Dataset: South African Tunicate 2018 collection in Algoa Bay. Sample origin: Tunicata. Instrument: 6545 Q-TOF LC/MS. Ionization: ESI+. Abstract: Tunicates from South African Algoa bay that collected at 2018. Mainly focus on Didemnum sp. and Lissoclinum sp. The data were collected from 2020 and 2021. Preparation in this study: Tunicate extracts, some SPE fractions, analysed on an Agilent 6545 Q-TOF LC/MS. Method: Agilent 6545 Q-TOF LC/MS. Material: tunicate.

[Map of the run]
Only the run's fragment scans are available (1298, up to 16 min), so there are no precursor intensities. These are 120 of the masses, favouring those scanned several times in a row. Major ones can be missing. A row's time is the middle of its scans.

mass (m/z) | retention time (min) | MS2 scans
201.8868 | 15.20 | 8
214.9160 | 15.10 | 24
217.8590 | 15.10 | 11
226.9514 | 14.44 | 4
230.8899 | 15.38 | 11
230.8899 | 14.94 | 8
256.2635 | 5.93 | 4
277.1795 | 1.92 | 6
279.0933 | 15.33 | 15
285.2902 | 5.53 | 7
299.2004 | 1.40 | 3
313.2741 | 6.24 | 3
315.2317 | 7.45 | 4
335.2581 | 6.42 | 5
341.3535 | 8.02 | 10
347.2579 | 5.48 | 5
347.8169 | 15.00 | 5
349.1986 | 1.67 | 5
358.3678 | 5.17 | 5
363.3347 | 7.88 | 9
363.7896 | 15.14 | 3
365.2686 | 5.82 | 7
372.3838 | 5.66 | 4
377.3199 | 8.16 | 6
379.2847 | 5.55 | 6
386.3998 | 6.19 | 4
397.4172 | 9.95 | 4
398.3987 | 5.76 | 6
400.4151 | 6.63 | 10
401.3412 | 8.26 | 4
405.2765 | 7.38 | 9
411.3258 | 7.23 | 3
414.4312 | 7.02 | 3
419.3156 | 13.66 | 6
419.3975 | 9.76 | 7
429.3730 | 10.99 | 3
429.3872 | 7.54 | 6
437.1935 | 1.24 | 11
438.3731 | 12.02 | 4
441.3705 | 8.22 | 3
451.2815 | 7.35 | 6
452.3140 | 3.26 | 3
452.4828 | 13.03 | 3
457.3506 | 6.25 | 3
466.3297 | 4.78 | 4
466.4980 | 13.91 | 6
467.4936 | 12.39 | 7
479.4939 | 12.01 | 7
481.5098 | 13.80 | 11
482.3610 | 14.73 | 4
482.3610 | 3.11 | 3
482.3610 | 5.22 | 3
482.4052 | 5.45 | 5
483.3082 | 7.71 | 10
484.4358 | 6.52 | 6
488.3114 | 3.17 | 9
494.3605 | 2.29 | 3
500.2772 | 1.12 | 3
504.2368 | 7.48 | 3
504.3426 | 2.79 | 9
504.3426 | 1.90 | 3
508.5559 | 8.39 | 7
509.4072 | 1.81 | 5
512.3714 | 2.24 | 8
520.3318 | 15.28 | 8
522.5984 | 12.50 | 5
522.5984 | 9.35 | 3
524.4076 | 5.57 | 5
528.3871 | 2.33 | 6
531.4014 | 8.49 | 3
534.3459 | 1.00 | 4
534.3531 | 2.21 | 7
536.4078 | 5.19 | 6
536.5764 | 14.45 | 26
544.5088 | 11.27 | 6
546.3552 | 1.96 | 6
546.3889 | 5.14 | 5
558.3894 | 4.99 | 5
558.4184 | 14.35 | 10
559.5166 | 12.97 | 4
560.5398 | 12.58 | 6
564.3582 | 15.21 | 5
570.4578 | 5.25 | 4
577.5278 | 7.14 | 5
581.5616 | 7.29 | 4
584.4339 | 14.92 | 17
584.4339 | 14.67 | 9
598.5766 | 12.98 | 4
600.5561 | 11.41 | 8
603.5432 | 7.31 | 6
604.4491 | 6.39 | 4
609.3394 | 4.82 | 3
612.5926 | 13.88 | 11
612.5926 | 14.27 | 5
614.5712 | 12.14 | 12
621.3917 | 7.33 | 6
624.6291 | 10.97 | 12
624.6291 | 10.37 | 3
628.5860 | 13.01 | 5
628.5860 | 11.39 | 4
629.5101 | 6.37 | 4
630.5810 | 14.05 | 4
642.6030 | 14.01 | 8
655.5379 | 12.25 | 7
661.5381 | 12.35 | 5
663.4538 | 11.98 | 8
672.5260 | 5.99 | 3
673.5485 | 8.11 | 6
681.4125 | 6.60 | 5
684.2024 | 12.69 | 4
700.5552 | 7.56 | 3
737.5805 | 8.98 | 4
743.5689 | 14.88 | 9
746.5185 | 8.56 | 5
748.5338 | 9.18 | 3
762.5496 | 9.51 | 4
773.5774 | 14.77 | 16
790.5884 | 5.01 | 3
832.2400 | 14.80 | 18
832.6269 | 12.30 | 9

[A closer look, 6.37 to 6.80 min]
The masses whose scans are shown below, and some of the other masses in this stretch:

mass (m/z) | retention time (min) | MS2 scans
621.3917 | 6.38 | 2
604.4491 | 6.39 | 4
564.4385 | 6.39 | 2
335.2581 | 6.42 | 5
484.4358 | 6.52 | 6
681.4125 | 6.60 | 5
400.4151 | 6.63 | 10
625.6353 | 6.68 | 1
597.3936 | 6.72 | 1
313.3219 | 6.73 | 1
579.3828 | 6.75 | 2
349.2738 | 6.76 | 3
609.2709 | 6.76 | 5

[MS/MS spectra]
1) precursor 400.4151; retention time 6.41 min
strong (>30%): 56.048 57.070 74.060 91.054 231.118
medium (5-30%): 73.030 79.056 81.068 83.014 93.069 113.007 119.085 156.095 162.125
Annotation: Composition C25H54NO2+; not identified further.
Possible structures for C25H50O2 [M+NH4]+ (probability): Pentacosanoic acid, CCCCCCCCCCCCCCCCCCCCCCCCC(=O)O (21%); Stearyl heptanoate, CCCCCCCCCCCCCCCCCCOC(=O)CCCCCC (6%); Methyl tetracosanoate, CCCCCCCCCCCCCCCCCCCCCCCC(=O)OC (4%); something else (69%)
Peaks: 57.070 = C4H9+; 74.060 = C3H8NO+; 93.069 = C7H9+

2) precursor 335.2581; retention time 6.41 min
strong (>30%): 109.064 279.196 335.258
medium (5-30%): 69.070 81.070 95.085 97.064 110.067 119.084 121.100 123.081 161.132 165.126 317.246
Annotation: Composition C21H35O3+; not identified further.
Peaks: 69.070 = C5H9+; 81.070 = C6H9+; 95.085 = C7H11+; 97.064 = C6H9O+; 109.064 = C7H9O+; 121.100 = C9H13+; 123.081 = C8H11O+; 161.132 = C12H17+; 165.126 = C11H17O+; 279.196 = C17H27O3+ loss of C4H8; 317.246 = C21H33O2+ loss of H2O; 335.258 = precursor

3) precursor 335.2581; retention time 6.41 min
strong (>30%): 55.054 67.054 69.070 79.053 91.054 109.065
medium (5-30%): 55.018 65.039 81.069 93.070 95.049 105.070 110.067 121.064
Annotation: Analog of Dihydrotestosterone (CC12CCC3C(CCC4CC(=O)CCC43C)C1CCC2O); mass difference +44.0262, +C2H4O. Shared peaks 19, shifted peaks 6. Ion C21H35O3+, neutral C21H34O3. The scaffold is a hypothesis.
Peaks: 55.018 = C3H3O+; 55.054 = C4H7+; 65.039 = C5H5+; 67.054 = C5H7+; 69.070 = C5H9+; 79.053 = C6H7+; 81.069 = C6H9+; 91.054 = C7H7+; 93.070 = C7H9+; 95.049 = C6H7O+; 105.070 = C8H9+; 109.065 = C7H9O+; 121.064 = C8H9O+

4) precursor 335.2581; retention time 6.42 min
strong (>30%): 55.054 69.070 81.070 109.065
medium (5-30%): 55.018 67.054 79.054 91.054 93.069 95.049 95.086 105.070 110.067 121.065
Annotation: Composition C21H35O3+; not identified further.
Peaks: 55.018 = C3H3O+; 55.054 = C4H7+; 67.054 = C5H7+; 69.070 = C5H9+; 79.054 = C6H7+; 81.070 = C6H9+; 91.054 = C7H7+; 93.069 = C7H9+; 95.049 = C6H7O+; 95.086 = C7H11+; 105.070 = C8H9+; 109.065 = C7H9O+; 121.065 = C8H9O+

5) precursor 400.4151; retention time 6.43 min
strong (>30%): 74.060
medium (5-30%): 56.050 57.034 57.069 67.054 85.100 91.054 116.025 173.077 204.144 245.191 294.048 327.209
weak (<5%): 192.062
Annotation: Ion formula probably C25H54NO2+.
Peaks: 56.050 = C3H6N+; 57.034 = C3H5O+; 57.069 = C4H9+; 67.054 = C5H7+; 74.060 = C3H8NO+

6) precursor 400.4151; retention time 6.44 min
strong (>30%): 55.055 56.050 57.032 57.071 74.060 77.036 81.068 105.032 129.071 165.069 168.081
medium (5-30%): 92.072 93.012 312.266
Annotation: Ion formula probably C25H54NO2+.

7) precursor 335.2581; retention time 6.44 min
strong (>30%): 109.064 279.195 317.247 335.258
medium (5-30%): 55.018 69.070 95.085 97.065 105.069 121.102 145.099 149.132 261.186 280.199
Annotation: Composition C21H35O3+; not identified further.
Peaks: 55.018 = C3H3O+; 69.070 = C5H9+; 95.085 = C7H11+; 97.065 = C6H9O+; 105.069 = C8H9+; 109.064 = C7H9O+; 121.102 = C9H13+; 149.132 = C11H17+; 261.186 = C17H25O2+ loss of C4H10O; 279.195 = C17H27O3+ loss of C4H8; 317.247 = C21H33O2+ loss of H2O; 335.258 = precursor

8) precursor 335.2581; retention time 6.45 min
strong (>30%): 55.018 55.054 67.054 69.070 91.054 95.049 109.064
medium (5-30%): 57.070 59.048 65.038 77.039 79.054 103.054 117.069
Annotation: Composition C21H35O3+; not identified further.
Peaks: 55.018 = C3H3O+; 55.054 = C4H7+; 57.070 = C4H9+; 65.038 = C5H5+; 67.054 = C5H7+; 69.070 = C5H9+; 77.039 = C6H5+; 79.054 = C6H7+; 91.054 = C7H7+; 95.049 = C6H7O+; 103.054 = C8H7+; 109.064 = C7H9O+

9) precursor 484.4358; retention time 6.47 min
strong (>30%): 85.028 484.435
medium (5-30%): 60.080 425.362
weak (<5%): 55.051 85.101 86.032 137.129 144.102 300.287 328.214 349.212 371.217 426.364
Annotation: Lipid: CAR 22:0 (C29H57NO4, [M+H]+). The spectrum gives chain length, not branching or attachment site.
Peaks: 60.080 = C3H10N+; 85.028 = C4H5O2+; 85.101 = C6H13+; 144.102 = C7H14NO2+; 425.362 = C26H49O4+ loss of C3H9N; 484.435 = precursor

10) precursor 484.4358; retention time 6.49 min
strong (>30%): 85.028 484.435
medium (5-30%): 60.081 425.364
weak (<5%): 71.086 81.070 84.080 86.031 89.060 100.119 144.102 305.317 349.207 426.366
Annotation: Lipid: CAR 22:0 (C29H57NO4, [M+H]+).
Peaks: 60.081 = C3H10N+; 71.086 = C5H11+; 85.028 = C4H5O2+; 144.102 = C7H14NO2+; 425.364 = C26H49O4+ loss of C3H9N; 484.435 = precursor

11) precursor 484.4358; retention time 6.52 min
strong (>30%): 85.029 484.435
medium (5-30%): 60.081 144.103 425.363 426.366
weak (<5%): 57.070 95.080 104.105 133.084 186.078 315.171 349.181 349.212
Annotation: Lipid: CAR 22:0 (C29H57NO4, [M+H]+).
Peaks: 57.070 = C4H9+; 60.081 = C3H10N+; 85.029 = C4H5O2+; 144.103 = C7H14NO2+; 425.363 = C26H49O4+ loss of C3H9N; 484.435 = precursor

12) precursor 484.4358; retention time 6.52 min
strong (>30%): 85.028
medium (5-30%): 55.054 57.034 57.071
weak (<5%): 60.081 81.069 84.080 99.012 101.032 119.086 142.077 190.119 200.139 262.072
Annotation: Composition C29H58NO4+; not identified further. Likely class: Fatty Acyls.
Peaks: 55.054 = C4H7+; 57.034 = C3H5O+; 57.071 = C4H9+; 84.080 = C5H10N+; 85.028 = C4H5O2+

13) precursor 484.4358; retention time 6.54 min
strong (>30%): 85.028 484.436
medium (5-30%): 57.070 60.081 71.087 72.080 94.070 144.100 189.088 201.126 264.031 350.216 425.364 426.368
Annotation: acylcarnitine; CAR 22:0; C29H57NO4; [M+H]+. The spectrum gives chain length, not branching or attachment site.
Peaks: 57.070 = C4H9+; 60.081 = C3H10N+; 85.028 = C4H5O2+; 425.364 = C26H49O4+ loss of C3H9N; 484.436 = precursor

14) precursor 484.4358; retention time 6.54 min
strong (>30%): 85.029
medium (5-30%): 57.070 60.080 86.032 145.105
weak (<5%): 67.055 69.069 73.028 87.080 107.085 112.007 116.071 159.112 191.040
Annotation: Composition C29H58NO4+; not identified further. Likely class: Fatty Acyls.
Peaks: 57.070 = C4H9+; 69.069 = C5H9+; 85.029 = C4H5O2+; 107.085 = C8H11+

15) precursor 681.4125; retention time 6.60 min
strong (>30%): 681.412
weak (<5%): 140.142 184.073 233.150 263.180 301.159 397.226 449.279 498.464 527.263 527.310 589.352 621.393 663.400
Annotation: Mass differences fit H2O to 663.400, C2H4O2 to 621.393. Ranked ion formulas (unconfirmed): C39H57N2O8+, score 0.39.

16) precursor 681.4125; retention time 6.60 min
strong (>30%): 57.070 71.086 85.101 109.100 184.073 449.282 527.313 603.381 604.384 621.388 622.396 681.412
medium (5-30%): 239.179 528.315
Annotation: Mass differences fit C2H4O2 to 621.388. Small ions: 109.100 C8H13+, 85.101 C6H13+, 71.086 C5H11+, 57.070 C4H9+.

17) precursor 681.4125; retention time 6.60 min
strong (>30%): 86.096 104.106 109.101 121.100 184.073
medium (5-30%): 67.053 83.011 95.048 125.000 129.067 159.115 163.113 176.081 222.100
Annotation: Small ions: 121.100 C9H13+, 109.101 C8H13+, 104.106 C5H14NO+, 86.096 C5H12N+. Often a marker: 104.106 (choline); isomers are possible.

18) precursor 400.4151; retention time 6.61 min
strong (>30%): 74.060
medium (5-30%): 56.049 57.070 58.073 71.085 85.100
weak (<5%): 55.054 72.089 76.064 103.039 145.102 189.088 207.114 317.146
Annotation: Likely formula C25H53NO2 ([M+H]+, ion C25H54NO2+).
Peaks: 56.049 = C3H6N+; 57.070 = C4H9+; 71.085 = C5H11+; 74.060 = C3H8NO+; 85.100 = C6H13+

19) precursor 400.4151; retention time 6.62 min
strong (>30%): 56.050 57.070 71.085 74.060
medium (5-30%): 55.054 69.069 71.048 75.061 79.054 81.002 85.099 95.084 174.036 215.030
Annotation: Ion formula probably C25H54NO2+.
Peaks: 55.054 = C4H7+; 57.070 = C4H9+; 71.085 = C5H11+; 79.054 = C6H7+

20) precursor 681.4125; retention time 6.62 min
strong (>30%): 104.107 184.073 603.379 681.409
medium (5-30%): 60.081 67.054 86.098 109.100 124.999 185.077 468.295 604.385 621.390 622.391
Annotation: Mass differences fit C2H4O2 to 621.390. Small ions: 104.107 C5H14NO+, 67.054 C5H7+, 60.081 C3H10N+. Often a marker: 104.107 (choline); isomers are possible.

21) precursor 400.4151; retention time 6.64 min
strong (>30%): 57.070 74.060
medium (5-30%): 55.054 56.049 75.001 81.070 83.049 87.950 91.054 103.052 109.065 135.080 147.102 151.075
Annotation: Ion formula probably C25H54NO2+.
Possible structures for C25H50O2 [M+NH4]+ (probability): Stearyl heptanoate, CCCCCCCCCCCCCCCCCCOC(=O)CCCCCC (9%); Methyl tetracosanoate, CCCCCCCCCCCCCCCCCCCCCCCC(=O)OC (5%); heptyl octadecanoate, CCCCCCCCCCCCCCCCCC(=O)OCCCCCCC (3%); tridecyl dodecanoate, CCCCCCCCCCCCCOC(=O)CCCCCCCCCCC (3%); something else (80%)
Peaks: 55.054 = C4H7+; 56.049 = C3H6N+; 57.070 = C4H9+; 74.060 = C3H8NO+; 81.070 = C6H9+; 83.049 = C5H7O+

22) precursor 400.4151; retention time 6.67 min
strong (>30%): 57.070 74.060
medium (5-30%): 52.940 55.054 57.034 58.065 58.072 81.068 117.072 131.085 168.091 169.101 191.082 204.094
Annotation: Ion formula probably C25H54NO2+.
Possible structures for C25H50O2 [M+NH4]+ (probability): Pentacosanoic acid, CCCCCCCCCCCCCCCCCCCCCCCCC(=O)O (24%); Stearyl heptanoate, CCCCCCCCCCCCCCCCCCOC(=O)CCCCCC (3%); Methyl tetracosanoate, CCCCCCCCCCCCCCCCCCCCCCCC(=O)OC (3%); something else (70%)
Peaks: 55.054 = C4H7+; 57.034 = C3H5O+; 57.070 = C4H9+; 58.065 = C3H8N+; 74.060 = C3H8NO+

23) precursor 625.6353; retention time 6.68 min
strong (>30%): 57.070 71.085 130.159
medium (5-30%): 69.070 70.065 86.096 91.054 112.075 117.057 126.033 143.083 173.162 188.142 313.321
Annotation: Likely formula C19H40N2O ([2M+H]+, ion C38H81N4O2+). This ion alone may not settle the call.
Peaks: 57.070 = C4H9+; 69.070 = C5H9+; 70.065 = C4H8N+; 71.085 = C5H11+; 86.096 = C5H12N+; 91.054 = C7H7+; 112.075 = C6H10NO+; 117.057 = C8H7N+•; 130.159 = C8H20N+; 313.321 = C19H41N2O+

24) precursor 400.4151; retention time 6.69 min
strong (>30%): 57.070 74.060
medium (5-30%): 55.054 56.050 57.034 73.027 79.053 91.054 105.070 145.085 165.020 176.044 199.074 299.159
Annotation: Ion formula probably C25H54NO2+.
Peaks: 55.054 = C4H7+; 57.034 = C3H5O+; 57.070 = C4H9+; 79.053 = C6H7+

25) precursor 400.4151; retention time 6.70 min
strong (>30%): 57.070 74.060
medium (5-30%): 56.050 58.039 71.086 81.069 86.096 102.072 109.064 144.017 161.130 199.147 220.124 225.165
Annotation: Ion formula probably C25H54NO2+.
Peaks: 56.050 = C3H6N+; 57.070 = C4H9+; 71.086 = C5H11+; 74.060 = C3H8NO+; 81.069 = C6H9+; 86.096 = C5H12N+

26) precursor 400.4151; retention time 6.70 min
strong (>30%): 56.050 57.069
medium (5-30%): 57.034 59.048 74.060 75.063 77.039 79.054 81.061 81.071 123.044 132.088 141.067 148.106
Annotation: Ion formula probably C25H54NO2+.
Peaks: 56.050 = C3H6N+; 57.034 = C3H5O+; 57.069 = C4H9+; 59.048 = C3H7O+; 74.060 = C3H8NO+; 79.054 = C6H7+; 81.071 = C6H9+

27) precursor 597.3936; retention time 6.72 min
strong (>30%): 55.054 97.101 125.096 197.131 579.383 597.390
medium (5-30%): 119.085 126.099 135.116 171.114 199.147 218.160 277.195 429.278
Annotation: Ion formula probably C40H53O4+. Likely class: Prenol lipids.
Peaks: 55.054 = C4H7+; 97.101 = C7H13+; 119.085 = C9H11+; 125.096 = C8H13O+; 199.147 = C15H19+; 277.195 = C21H25+; 429.278 = C30H37O2+; 579.383 = C40H51O3+ loss of H2O; 597.390 = precursor

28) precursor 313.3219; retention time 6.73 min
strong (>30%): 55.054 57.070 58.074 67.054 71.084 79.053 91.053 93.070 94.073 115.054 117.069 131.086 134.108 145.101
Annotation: Elutes with scan 23, and together they fit one molecule, C19H40N2O, as [2M+H]+ there and [M+H]+ here. So this ion is probably C19H41N2O+.

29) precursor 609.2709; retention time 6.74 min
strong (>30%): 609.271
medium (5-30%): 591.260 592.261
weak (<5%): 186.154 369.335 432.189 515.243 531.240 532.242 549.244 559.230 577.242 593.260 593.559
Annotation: Likely formula C35H36N4O6 ([M+H]+, ion C35H37N4O6+). Likely class: Tetrapyrroles and derivatives.
Possible structures for C35H36N4O6 [M+H]+ (probability): CCC1(C)C(=O)c2cc3[nH]c(cc4nc(c5c6[nH]c(cc1n2)c(C)c6C(=O)C5)C(CCC(=O)OC)C4C)c(C)c3C=CC(=O)O (11%); something else (89%)
Peaks: 531.240 = C33H31N4O3+ loss of C2H6O3; 577.242 = C34H33N4O5+ loss of CH4O; 591.260 = C35H35N4O5+ loss of H2O; 609.271 = precursor

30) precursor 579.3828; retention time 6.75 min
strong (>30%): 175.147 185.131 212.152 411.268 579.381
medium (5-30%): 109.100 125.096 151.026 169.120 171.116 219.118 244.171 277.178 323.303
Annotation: Ion formula probably C40H51O3+. This ion alone may not settle the call.

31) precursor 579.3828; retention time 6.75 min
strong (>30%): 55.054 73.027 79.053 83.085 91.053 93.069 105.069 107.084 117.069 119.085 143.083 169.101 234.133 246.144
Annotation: Ion formula probably C40H51O3+. This ion alone may not settle the call.

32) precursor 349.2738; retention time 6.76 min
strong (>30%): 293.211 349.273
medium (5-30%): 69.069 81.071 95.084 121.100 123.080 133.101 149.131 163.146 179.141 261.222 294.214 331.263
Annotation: Composition C22H37O3+; not identified further.
Peaks: 69.069 = C5H9+; 81.071 = C6H9+; 123.080 = C8H11O+; 133.101 = C10H13+; 149.131 = C11H17+; 261.222 = C18H29O+ loss of C4H8O2; 293.211 = C18H29O3+ loss of C4H8; 331.263 = C22H35O2+ loss of H2O; 349.273 = precursor

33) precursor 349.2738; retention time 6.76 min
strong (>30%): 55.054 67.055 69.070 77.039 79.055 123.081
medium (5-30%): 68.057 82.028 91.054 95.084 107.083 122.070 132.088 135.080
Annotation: Likely formula C22H36O3 ([M+H]+, ion C22H37O3+).
Peaks: 55.054 = C4H7+; 67.055 = C5H7+; 69.070 = C5H9+; 77.039 = C6H5+; 79.055 = C6H7+; 91.054 = C7H7+; 123.081 = C8H11O+; 135.080 = C9H11O+

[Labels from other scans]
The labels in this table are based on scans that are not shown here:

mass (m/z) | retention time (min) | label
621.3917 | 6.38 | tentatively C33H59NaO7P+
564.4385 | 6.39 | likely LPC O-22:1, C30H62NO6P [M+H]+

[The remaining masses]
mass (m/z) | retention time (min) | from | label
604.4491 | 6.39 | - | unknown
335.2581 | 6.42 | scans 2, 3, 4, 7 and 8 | C21H35O3+
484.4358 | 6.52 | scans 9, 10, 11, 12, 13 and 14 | CAR 22:0, C29H57NO4 [M+H]+
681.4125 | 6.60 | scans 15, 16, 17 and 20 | unknown
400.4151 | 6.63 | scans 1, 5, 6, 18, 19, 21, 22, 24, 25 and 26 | probably C25H53NO2 [M+H]+
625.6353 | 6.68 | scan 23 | probably C19H40N2O [2M+H]+
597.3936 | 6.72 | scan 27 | tentatively C40H53O4+
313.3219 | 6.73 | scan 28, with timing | probably [M+H]+ of the molecule that gives 625.6353 (C19H40N2O)
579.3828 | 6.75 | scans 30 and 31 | tentatively C40H51O3+
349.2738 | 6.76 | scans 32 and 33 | probably C22H36O3 [M+H]+
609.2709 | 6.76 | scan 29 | probably C35H36N4O6 [M+H]+

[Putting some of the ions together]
- At 6.68 min, 2 masses probably come from one molecule, C19H40N2O: 625.6353 [2M+H]+ and 313.3219 [M+H]+.